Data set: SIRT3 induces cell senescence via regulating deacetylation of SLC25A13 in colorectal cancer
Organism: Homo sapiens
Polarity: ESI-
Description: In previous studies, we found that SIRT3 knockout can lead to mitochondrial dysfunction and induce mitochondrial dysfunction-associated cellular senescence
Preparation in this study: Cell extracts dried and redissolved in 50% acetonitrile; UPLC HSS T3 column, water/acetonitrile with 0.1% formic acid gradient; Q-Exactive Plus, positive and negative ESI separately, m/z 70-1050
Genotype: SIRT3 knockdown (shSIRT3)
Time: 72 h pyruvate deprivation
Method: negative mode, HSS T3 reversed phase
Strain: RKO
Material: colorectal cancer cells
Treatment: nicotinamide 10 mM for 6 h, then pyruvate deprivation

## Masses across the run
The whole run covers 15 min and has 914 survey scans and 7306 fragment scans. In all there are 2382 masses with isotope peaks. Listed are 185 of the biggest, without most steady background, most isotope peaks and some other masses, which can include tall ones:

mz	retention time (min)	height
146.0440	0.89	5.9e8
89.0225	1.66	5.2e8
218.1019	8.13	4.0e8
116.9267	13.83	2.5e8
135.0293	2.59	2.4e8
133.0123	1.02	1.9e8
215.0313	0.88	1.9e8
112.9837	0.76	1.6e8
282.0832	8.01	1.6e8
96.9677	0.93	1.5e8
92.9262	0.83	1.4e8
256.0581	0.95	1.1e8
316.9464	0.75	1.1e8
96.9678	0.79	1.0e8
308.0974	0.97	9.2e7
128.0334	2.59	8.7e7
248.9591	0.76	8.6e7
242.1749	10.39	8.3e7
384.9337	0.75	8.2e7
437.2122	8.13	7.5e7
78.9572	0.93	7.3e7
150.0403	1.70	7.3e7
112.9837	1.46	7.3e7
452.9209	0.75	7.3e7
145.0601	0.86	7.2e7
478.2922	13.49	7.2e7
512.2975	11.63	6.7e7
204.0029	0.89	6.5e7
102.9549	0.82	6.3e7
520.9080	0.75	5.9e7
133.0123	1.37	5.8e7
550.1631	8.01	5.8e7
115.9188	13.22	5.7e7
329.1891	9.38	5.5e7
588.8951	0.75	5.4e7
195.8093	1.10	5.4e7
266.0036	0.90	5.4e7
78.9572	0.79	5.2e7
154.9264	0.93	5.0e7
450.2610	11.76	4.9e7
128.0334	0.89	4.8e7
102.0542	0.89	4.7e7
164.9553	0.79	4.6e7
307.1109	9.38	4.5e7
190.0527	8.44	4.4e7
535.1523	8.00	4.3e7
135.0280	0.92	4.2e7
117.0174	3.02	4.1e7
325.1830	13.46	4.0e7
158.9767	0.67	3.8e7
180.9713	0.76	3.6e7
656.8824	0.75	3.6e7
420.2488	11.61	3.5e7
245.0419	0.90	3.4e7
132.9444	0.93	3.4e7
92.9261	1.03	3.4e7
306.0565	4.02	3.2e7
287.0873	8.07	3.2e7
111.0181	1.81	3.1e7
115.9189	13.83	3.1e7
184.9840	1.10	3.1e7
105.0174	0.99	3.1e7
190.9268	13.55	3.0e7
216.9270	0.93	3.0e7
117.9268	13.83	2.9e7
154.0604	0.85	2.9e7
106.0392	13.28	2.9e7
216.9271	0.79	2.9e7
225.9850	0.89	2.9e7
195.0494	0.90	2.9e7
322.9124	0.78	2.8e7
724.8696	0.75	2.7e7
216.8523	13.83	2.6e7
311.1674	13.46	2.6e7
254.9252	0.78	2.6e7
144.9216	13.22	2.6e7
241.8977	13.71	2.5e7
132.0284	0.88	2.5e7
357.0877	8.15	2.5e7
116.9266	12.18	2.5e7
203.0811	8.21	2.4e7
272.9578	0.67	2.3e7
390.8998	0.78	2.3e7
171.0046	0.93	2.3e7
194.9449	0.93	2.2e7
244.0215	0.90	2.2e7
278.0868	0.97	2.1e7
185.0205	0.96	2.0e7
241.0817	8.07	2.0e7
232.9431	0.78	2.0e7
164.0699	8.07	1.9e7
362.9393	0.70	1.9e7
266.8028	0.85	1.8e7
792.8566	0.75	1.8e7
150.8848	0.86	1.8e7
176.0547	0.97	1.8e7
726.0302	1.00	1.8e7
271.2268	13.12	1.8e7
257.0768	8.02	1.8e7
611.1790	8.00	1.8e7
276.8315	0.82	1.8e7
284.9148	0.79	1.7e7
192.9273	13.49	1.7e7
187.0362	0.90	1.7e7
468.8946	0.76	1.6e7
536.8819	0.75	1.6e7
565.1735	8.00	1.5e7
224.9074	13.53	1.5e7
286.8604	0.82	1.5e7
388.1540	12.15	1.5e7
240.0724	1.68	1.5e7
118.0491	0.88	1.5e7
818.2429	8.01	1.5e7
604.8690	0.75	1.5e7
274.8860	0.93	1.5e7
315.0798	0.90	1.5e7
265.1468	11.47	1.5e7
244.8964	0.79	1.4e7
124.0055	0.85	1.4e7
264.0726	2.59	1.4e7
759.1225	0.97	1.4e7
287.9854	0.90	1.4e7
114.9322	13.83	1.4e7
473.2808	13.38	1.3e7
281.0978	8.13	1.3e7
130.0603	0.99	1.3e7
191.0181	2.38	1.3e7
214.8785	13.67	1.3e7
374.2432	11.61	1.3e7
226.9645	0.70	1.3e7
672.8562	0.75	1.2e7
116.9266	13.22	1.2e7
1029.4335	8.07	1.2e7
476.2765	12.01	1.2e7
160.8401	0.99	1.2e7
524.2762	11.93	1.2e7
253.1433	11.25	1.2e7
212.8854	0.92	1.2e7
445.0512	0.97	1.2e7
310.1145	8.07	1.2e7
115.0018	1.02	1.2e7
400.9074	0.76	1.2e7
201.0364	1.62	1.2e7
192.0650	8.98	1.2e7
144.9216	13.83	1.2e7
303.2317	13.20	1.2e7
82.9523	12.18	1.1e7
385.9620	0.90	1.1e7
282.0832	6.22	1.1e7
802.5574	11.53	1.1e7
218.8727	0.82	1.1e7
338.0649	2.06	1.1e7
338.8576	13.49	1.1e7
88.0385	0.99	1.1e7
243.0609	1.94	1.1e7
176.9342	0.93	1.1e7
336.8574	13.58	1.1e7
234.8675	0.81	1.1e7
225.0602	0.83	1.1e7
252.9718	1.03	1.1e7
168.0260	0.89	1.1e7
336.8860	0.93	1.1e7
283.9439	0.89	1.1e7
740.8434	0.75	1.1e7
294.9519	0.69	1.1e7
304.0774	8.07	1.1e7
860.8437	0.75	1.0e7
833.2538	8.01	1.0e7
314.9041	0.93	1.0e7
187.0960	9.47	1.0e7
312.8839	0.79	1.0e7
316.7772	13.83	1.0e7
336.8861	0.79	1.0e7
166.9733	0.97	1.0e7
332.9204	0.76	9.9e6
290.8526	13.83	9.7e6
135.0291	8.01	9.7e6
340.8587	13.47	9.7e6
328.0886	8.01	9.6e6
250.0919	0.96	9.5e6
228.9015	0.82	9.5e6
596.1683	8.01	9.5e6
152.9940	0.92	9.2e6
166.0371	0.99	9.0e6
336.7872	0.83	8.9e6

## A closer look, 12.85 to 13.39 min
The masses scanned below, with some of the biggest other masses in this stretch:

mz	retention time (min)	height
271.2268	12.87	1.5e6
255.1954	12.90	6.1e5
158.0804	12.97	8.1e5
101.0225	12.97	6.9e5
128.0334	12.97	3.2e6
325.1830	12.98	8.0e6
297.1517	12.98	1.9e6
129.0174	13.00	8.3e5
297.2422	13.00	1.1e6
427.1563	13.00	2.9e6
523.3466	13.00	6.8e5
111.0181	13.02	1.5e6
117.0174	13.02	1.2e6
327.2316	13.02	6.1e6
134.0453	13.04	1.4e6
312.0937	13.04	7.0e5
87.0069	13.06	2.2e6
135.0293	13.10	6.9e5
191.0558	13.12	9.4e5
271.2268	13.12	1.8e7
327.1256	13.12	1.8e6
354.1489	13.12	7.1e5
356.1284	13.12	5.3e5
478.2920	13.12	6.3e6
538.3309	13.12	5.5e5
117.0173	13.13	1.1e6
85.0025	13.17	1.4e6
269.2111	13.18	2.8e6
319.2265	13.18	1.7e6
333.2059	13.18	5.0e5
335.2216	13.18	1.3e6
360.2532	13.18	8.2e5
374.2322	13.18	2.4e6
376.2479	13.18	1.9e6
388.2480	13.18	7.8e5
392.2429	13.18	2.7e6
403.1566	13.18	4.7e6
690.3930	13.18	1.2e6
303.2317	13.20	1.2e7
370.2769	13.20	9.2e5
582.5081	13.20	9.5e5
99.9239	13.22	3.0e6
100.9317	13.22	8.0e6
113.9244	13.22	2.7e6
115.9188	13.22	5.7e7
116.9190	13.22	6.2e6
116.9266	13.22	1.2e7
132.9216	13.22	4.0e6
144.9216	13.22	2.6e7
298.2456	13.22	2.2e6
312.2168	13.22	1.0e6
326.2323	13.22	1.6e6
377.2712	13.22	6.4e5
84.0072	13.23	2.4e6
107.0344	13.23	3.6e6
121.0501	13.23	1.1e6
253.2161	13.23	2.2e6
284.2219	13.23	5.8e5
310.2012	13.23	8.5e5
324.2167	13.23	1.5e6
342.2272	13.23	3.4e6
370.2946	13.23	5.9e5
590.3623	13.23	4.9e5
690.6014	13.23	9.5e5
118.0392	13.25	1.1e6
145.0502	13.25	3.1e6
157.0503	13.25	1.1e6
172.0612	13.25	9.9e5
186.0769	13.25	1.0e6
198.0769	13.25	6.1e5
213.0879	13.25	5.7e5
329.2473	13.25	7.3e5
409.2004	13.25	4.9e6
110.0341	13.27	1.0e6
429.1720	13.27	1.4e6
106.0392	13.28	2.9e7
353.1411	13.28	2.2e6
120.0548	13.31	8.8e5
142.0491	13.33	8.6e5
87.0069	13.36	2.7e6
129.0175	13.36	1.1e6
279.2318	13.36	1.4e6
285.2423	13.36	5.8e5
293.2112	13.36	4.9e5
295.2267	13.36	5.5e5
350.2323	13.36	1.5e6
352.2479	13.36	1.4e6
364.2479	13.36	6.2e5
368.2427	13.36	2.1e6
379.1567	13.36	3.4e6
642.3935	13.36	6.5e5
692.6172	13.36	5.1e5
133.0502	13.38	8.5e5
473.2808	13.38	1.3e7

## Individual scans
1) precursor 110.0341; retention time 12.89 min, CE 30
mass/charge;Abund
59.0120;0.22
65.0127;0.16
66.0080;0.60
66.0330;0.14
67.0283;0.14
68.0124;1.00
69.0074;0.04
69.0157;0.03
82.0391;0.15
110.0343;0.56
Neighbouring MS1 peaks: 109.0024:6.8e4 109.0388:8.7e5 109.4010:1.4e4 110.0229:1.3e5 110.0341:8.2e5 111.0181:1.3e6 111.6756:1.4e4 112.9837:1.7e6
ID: Precursor loses CO to 82.0391, HNCO to 67.0283, CH3NO to 65.0127.

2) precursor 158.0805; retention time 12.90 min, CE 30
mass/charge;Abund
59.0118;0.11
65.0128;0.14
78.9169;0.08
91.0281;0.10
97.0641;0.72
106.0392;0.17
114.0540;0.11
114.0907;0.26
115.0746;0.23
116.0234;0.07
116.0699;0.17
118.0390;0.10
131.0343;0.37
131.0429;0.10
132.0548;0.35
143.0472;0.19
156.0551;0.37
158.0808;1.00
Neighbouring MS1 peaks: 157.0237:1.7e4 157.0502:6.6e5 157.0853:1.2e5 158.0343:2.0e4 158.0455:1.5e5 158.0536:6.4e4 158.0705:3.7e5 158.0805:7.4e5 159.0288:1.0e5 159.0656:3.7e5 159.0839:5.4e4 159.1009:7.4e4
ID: Precursor loses C2H2O to 116.0699, HNCO to 115.0746, CO2 to 114.0907.

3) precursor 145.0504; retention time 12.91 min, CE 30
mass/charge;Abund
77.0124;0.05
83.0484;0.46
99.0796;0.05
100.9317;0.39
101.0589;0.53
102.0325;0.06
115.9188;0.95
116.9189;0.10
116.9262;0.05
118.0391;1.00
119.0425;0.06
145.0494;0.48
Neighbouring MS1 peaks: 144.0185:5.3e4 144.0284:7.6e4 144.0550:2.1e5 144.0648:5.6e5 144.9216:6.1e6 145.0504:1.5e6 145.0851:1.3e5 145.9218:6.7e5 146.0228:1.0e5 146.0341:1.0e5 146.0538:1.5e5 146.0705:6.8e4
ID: The ion is C6H9O4-. Much of the strong signal is not assigned to this ion. The spectrum may be mixed.

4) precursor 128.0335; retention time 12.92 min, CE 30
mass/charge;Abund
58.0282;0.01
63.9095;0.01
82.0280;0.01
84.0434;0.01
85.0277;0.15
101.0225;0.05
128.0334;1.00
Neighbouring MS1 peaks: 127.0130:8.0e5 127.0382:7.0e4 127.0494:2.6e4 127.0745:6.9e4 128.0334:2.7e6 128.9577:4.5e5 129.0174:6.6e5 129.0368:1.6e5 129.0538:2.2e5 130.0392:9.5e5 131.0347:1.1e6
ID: Precursor loses HCN to 101.0225, HNCO to 85.0277.

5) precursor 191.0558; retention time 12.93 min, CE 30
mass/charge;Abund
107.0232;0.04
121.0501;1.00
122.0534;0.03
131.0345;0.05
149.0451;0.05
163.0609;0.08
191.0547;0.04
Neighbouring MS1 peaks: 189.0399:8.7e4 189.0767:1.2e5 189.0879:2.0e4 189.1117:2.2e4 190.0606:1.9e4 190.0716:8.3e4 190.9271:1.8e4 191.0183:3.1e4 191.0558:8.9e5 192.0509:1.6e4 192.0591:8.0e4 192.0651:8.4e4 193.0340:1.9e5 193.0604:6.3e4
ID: Ion formula probably C7H11O6-. This ion alone may not settle the call.
Fragment ions:
- m/z 121.0501 C4H9O4-
- m/z 131.0345 C5H7O4-
- m/z 149.0451 C5H9O5-
- m/z 163.0609 C6H11O5-
- m/z 191.0547 precursor

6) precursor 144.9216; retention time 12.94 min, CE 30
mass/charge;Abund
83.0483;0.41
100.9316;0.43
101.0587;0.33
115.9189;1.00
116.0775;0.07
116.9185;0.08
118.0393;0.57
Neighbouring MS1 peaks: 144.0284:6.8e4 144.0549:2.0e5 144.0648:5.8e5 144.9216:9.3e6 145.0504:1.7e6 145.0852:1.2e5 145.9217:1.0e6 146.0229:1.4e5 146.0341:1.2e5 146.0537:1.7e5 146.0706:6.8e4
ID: Likely inorganic or metal-containing ion. This scan alone may not settle the call.

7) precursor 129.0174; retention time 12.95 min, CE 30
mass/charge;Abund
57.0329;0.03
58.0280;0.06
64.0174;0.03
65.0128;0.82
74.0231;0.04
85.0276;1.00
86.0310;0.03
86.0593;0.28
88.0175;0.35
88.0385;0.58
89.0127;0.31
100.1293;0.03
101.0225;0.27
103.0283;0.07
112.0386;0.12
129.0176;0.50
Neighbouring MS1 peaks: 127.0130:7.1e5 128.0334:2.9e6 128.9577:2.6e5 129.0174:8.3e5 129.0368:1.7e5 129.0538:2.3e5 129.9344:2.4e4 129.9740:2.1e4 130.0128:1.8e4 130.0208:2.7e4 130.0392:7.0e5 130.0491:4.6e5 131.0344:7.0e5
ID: Precursor loses CO to 101.0225, CO2 to 85.0276.

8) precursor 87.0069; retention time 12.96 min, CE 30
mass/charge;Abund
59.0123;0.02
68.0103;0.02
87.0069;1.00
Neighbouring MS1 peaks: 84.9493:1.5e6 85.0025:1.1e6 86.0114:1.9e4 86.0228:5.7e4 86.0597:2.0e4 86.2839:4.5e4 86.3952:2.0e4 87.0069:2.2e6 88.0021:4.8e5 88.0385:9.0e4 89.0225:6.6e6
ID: Likely inorganic or metal-containing ion. This scan alone may not settle the call.

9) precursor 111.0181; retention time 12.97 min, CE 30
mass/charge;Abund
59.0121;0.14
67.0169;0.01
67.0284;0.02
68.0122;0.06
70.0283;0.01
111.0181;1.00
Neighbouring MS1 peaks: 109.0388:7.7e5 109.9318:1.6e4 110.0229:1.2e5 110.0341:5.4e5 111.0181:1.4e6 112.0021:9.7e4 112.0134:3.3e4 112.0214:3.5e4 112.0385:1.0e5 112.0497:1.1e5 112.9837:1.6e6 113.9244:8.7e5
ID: Precursor loses HNCO to 68.0122, CO2 to 67.0284.

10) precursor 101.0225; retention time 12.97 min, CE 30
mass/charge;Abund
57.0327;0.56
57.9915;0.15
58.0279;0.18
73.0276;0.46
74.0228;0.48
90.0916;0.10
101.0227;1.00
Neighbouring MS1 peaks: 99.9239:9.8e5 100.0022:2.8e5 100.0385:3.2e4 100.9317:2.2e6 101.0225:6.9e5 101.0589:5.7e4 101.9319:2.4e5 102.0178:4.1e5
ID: Precursor loses CO to 73.0276, CO2 to 57.0327. The spectrum may be mixed.

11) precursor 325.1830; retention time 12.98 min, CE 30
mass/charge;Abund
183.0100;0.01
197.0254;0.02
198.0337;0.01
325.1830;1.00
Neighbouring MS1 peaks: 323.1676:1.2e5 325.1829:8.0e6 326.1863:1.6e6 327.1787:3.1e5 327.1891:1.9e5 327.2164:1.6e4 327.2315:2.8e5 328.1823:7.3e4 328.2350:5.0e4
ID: The ion is C18H29O3S-. This scan alone may not settle the call.

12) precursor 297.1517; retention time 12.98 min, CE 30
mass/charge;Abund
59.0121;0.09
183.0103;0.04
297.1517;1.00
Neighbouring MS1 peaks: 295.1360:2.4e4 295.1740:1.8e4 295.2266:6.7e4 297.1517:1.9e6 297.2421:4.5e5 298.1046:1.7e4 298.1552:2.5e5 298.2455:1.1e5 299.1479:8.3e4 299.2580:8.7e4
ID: The ion is C16H25O3S-. This scan alone may not settle the call.

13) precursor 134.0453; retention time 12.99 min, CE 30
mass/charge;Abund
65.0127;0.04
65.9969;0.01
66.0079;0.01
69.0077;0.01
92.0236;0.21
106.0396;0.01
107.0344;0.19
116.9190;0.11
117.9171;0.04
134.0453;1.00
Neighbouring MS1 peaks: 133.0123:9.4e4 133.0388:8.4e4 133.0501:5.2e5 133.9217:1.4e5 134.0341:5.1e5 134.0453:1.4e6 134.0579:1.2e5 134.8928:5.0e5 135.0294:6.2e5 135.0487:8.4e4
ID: The ion is C4H8NO4-. May be an in-source fragment.

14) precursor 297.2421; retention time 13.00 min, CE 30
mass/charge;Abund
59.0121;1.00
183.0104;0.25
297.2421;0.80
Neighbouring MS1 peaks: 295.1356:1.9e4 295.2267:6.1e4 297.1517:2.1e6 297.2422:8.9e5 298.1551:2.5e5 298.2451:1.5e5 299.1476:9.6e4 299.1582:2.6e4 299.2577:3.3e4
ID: Ion formula probably C18H33O3-. This scan alone may not settle the call. The spectrum may be mixed.

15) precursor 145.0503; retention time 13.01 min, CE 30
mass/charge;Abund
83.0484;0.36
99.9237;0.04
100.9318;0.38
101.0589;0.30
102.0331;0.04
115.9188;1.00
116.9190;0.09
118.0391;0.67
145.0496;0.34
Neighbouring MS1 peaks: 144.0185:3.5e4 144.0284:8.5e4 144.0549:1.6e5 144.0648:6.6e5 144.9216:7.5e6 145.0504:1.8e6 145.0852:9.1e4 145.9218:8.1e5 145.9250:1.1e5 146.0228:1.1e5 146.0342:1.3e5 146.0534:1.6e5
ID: The ion is C6H9O4-. Much of the strong signal is not assigned to this ion. The spectrum may be mixed.

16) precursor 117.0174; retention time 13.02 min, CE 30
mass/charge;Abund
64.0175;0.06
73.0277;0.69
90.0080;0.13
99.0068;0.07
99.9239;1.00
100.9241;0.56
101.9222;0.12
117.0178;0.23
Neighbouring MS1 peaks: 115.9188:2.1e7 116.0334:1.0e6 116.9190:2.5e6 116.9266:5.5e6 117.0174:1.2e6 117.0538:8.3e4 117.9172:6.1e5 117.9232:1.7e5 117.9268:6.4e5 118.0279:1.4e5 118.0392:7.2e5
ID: Likely inorganic or metal-containing ion. The spectrum may be mixed.

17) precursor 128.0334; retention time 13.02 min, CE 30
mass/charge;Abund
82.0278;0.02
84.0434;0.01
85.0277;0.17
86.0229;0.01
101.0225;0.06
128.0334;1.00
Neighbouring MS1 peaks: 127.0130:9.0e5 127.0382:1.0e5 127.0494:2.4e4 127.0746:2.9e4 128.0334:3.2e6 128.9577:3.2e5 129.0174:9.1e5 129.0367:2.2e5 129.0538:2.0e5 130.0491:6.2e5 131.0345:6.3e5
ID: Precursor loses HCN to 101.0225, HNCO to 85.0277.

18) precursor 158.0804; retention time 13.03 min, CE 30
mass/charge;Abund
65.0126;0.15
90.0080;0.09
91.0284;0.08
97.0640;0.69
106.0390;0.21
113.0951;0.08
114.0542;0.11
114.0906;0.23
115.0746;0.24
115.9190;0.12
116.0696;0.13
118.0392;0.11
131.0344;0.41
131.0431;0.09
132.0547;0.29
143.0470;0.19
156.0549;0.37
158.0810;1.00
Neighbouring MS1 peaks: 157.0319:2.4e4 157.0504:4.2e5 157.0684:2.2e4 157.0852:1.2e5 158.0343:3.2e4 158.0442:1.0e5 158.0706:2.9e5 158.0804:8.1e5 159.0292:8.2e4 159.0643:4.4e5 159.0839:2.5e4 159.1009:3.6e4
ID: Precursor loses C2H2O to 116.0696, HNCO to 115.0746, CO2 to 114.0906.

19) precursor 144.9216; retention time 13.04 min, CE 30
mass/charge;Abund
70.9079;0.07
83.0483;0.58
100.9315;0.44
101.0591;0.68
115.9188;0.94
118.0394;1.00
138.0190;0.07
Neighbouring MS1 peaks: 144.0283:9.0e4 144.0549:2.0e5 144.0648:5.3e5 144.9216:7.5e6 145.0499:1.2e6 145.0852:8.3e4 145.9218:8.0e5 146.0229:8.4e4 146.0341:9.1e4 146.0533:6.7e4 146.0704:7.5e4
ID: Likely inorganic or metal-containing ion. This scan alone may not settle the call.

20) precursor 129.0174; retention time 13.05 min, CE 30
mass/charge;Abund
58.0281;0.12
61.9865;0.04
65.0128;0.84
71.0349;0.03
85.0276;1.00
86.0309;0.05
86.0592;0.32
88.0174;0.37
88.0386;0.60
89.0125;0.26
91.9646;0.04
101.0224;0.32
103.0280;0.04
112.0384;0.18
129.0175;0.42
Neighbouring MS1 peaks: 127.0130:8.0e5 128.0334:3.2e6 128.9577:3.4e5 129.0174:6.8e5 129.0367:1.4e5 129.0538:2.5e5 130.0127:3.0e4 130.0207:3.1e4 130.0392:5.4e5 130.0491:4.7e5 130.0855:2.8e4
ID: Precursor loses CO to 101.0224, CO2 to 85.0276. The spectrum may be mixed.

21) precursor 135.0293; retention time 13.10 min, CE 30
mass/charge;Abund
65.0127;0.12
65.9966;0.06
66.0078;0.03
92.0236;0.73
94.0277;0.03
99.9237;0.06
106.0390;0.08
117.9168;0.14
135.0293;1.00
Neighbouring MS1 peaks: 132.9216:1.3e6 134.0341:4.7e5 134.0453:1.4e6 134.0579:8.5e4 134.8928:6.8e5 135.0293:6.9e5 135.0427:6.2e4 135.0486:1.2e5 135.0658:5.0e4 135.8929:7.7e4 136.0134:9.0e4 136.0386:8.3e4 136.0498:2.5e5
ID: Ion formula probably C4H7O5-. The call may need more than this one scan. The spectrum may be mixed.

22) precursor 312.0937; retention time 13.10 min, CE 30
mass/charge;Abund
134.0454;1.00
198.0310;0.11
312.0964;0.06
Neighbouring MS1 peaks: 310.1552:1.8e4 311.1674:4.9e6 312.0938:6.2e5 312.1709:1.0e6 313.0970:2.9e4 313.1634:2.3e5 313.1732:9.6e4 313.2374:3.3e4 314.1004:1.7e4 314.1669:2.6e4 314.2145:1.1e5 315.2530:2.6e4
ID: The ion is C11H14N5O6-. This scan alone may not settle the call. The spectrum may be mixed.

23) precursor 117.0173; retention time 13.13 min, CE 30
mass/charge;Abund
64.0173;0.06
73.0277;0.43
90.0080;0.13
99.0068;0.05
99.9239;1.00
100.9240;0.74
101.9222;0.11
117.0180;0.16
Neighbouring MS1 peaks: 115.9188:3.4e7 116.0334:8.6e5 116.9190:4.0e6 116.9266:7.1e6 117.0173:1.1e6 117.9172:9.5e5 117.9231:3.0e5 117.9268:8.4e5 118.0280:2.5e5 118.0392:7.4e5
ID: Likely inorganic or metal-containing ion. The spectrum may be mixed.

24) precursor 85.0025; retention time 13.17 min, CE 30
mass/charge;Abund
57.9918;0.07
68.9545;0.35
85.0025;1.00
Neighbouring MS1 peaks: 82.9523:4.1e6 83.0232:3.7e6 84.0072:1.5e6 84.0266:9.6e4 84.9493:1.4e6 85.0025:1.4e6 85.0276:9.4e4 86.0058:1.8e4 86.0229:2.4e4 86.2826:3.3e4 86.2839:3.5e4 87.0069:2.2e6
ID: Likely inorganic or metal-containing ion. This scan alone may not settle the call. The spectrum may be mixed.

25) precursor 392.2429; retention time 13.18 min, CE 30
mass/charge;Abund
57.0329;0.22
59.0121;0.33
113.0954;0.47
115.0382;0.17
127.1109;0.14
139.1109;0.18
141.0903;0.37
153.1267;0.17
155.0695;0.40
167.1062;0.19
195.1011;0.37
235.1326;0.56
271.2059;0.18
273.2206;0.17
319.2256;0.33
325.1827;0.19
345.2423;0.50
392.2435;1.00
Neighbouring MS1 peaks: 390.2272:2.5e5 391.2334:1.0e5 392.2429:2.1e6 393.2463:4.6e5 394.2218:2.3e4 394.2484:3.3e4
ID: Ion formula probably C22H34NO5-.
Fragment ions:
- m/z 141.0903 C8H13O2-
- m/z 153.1267 C10H17O-
- m/z 155.0695 C8H11O3-
- m/z 167.1062 C10H15O2-
- m/z 195.1011 C11H15O3-
- m/z 235.1326 C14H19O3-
- m/z 271.2059 C19H27O-
- m/z 273.2206 C19H29O-
- m/z 319.2256 C20H31O3-
- m/z 392.2435 precursor

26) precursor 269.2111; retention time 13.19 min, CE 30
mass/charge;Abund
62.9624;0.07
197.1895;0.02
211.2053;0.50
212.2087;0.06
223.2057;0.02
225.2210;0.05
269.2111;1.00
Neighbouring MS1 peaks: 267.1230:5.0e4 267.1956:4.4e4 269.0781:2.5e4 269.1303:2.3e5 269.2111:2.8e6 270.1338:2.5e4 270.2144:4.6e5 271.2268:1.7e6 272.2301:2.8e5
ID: [M-H]- of C16H30O3; a weak lead is 3-tridecyloxirane-2-carboxylic acid, CCCCCCCCCCCCCC1OC1C(=O)O or something close to it.
Fragment ions:
- m/z 211.2053 C14H27O-
- m/z 225.2210 C15H29O-
- m/z 269.2111 precursor

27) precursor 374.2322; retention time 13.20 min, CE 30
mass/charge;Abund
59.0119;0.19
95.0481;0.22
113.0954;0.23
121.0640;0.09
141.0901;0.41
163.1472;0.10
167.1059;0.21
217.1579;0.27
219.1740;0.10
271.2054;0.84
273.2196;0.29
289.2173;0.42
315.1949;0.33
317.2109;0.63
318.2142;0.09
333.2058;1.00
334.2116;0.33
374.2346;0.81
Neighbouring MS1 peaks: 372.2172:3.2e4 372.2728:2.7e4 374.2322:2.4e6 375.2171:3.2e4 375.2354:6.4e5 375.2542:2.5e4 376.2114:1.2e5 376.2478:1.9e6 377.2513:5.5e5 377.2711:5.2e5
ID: Formula candidates: C22H32NO4-, score 0.94. If right, neutral C22H33NO4, [M-H]-. Under C22H32NO4-: assigned ions: 333.2058 C20H29O4-, 317.2109 C20H29O3-, 315.1949 C20H27O3-, 271.2054 C19H27O-, 219.1740 C15H23O-, 217.1579 C15H21O-, 167.1059 C10H15O2-, 163.1472 C12H19-.

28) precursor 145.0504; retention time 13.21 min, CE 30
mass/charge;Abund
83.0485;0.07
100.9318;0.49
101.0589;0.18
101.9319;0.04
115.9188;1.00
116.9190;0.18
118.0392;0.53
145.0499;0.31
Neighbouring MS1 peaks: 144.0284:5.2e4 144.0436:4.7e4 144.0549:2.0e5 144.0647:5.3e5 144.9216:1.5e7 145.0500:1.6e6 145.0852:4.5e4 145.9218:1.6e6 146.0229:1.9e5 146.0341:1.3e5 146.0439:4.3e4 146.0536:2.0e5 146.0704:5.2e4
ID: The ion is C6H9O4-. Much of the strong signal is not assigned to this ion. The spectrum may be mixed.

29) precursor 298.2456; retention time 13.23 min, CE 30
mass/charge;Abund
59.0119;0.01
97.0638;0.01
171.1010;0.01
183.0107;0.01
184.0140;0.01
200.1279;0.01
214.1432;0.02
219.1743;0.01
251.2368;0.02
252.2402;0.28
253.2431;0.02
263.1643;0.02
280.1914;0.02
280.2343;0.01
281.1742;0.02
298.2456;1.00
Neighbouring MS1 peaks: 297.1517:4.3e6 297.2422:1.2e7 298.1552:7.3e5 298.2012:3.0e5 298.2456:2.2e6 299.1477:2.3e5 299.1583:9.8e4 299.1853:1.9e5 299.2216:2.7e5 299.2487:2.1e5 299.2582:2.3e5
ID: The ion is C18H33O3-. The selected precursor is its M+1 isotope peak.

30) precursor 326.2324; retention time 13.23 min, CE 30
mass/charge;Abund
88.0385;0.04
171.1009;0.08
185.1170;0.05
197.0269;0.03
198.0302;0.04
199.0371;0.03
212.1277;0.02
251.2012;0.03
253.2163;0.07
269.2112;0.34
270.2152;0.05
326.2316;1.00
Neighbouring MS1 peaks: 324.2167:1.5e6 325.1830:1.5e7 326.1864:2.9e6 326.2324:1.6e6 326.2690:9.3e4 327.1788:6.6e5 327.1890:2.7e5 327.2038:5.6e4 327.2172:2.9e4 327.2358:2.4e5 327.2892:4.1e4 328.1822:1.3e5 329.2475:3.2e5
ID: Ion formula probably C18H32NO4-. The spectrum may be mixed.
Fragment ions:
- m/z 171.1009 C9H15O3-
- m/z 185.1170 C10H17O3-
- m/z 212.1277 C11H18NO3-
- m/z 253.2163 C16H29O2-
- m/z 269.2112 C16H29O3-
- m/z 326.2316 precursor

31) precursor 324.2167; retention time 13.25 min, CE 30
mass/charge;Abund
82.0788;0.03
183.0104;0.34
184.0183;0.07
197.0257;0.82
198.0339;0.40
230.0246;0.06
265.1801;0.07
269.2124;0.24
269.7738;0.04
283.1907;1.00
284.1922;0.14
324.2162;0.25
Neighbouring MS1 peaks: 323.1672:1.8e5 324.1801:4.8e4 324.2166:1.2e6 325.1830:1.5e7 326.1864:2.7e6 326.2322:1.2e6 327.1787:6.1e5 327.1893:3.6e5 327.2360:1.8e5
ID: The ion is C18H30NO4-. This ion alone may not settle the call. Much of the strong signal is not assigned to this ion.

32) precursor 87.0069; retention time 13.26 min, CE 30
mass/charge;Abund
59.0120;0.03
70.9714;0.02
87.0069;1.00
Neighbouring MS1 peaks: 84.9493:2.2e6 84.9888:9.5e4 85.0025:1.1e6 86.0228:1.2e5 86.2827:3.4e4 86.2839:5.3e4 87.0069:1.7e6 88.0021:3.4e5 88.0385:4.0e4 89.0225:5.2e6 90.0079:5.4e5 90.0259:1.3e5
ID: Likely inorganic or metal-containing ion. This scan alone may not settle the call.

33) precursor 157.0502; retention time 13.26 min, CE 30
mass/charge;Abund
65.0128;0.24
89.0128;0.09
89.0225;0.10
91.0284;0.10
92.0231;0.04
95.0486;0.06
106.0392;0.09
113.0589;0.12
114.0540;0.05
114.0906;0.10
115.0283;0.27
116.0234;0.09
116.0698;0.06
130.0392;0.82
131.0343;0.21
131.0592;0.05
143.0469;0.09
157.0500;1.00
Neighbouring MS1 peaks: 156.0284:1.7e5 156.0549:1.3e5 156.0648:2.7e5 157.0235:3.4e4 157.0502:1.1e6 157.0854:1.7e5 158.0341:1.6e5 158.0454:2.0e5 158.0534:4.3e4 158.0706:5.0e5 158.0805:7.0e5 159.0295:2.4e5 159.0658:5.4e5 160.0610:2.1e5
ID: Ion formula probably C7H9O4-. The call may need more than this one scan.

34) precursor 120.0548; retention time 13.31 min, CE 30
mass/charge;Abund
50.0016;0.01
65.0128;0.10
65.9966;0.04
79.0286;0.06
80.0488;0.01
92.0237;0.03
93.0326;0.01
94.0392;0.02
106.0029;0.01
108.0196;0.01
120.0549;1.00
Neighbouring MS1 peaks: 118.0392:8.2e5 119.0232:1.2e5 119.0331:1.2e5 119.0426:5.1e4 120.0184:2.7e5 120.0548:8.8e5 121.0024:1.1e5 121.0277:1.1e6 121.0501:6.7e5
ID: Precursor loses C2H4 to 92.0237.

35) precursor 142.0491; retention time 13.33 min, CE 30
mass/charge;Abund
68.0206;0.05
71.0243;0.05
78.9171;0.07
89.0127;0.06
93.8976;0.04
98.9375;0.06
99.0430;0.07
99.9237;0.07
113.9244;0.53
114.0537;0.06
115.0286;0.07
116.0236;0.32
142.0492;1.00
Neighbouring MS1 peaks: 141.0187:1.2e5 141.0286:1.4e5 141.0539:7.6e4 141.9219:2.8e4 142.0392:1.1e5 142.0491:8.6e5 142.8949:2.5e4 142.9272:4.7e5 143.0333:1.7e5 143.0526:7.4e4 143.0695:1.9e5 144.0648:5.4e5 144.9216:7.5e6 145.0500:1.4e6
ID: Precursor loses CO to 114.0537, HNCO to 99.0430.

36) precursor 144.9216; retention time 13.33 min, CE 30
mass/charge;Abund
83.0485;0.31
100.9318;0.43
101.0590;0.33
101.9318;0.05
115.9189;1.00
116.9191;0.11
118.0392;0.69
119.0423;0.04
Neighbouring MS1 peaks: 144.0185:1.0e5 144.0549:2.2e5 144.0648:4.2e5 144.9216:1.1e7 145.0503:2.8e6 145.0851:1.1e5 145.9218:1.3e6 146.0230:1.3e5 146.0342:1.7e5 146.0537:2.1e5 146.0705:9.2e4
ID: Likely inorganic or metal-containing ion. This scan alone may not settle the call.

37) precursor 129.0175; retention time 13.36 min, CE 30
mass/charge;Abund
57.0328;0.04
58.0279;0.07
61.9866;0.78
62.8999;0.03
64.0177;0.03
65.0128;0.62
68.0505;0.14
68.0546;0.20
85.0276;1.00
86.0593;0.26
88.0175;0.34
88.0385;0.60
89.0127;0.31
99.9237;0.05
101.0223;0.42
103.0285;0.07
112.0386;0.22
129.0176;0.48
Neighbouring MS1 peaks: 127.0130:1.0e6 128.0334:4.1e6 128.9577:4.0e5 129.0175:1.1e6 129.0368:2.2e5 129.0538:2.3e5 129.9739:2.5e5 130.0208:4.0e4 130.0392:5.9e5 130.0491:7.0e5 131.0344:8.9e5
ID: Precursor loses CO to 101.0223, CO2 to 85.0276.

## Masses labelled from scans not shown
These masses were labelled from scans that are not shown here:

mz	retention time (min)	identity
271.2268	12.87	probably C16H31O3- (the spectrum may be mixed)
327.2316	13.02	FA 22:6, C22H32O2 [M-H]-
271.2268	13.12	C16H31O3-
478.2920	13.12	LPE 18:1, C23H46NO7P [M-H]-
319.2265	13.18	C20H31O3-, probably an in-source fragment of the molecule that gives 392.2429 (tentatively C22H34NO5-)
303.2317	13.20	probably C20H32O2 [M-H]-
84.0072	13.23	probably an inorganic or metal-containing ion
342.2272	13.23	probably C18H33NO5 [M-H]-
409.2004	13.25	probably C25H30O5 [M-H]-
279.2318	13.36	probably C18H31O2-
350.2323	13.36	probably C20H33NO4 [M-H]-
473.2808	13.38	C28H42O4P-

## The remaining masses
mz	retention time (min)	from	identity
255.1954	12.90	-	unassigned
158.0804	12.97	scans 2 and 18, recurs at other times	unassigned (perhaps background, or a peak's tail)
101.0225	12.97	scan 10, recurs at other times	unassigned (perhaps background, or a peak's tail)
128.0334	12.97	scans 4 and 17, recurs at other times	unassigned (perhaps background, or a peak's tail)
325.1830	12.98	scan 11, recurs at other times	probably C18H29O3S- (perhaps background, or a peak's tail)
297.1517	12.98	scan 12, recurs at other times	probably C16H25O3S- (perhaps background, or a peak's tail)
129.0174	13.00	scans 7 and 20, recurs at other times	unassigned (perhaps background, or a peak's tail)
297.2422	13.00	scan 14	tentatively C18H33O3- (the spectrum may be mixed)
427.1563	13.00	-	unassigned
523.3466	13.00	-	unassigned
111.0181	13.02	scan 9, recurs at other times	unassigned (perhaps background, or a peak's tail)
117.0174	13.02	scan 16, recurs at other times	probably an inorganic or metal-containing ion (perhaps background, or a peak's tail)
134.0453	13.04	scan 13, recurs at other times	probably C4H8NO4- (perhaps background, or a peak's tail)
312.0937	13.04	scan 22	probably C11H14N5O6- (the spectrum may be mixed)
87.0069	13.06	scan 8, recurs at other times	probably an inorganic or metal-containing ion (perhaps background, or a peak's tail)
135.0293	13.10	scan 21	tentatively C4H7O5- (the spectrum may be mixed)
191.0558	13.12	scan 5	tentatively C7H11O6-
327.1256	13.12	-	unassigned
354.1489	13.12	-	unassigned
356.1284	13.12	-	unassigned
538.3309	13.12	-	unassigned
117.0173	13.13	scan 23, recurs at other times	probably an inorganic or metal-containing ion (perhaps background, or a peak's tail)
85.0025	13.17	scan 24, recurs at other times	probably an inorganic or metal-containing ion (perhaps background, or a peak's tail)
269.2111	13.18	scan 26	tentatively 3-tridecyloxirane-2-carboxylic acid or an isomer, C16H30O3 [M-H]-
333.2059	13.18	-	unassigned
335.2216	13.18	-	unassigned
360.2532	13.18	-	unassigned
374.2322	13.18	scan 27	unassigned
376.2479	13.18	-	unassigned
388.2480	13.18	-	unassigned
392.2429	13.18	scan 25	tentatively C22H34NO5-
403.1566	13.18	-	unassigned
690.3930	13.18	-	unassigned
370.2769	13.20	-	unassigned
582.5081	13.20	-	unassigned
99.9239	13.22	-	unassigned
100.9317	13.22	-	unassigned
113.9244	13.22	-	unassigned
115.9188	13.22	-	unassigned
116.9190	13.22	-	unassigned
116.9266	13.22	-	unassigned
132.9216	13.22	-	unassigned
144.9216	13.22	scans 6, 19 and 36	probably an inorganic or metal-containing ion
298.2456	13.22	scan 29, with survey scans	probably an isotope peak of 297.2422
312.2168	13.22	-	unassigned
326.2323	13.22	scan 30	tentatively C18H32NO4- (the spectrum may be mixed)
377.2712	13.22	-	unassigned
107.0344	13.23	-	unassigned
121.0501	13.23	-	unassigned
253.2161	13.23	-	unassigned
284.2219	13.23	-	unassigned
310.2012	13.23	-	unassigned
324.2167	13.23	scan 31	probably C18H30NO4- (the spectrum may be mixed)
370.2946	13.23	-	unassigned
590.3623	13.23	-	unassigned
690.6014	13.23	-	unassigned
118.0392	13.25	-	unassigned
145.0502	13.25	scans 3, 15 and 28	probably C6H9O4- (the spectrum may be mixed)
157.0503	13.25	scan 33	tentatively C7H9O4-
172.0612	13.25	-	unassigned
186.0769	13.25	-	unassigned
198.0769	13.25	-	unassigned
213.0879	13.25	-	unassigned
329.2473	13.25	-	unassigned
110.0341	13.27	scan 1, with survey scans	probably an isotope peak of 107.0344
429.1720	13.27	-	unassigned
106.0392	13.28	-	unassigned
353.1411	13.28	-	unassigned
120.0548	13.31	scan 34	unassigned
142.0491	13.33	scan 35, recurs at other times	unassigned (perhaps background, or a peak's tail)
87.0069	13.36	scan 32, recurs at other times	probably an inorganic or metal-containing ion (perhaps background, or a peak's tail)
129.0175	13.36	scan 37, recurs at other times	unassigned (perhaps background, or a peak's tail)
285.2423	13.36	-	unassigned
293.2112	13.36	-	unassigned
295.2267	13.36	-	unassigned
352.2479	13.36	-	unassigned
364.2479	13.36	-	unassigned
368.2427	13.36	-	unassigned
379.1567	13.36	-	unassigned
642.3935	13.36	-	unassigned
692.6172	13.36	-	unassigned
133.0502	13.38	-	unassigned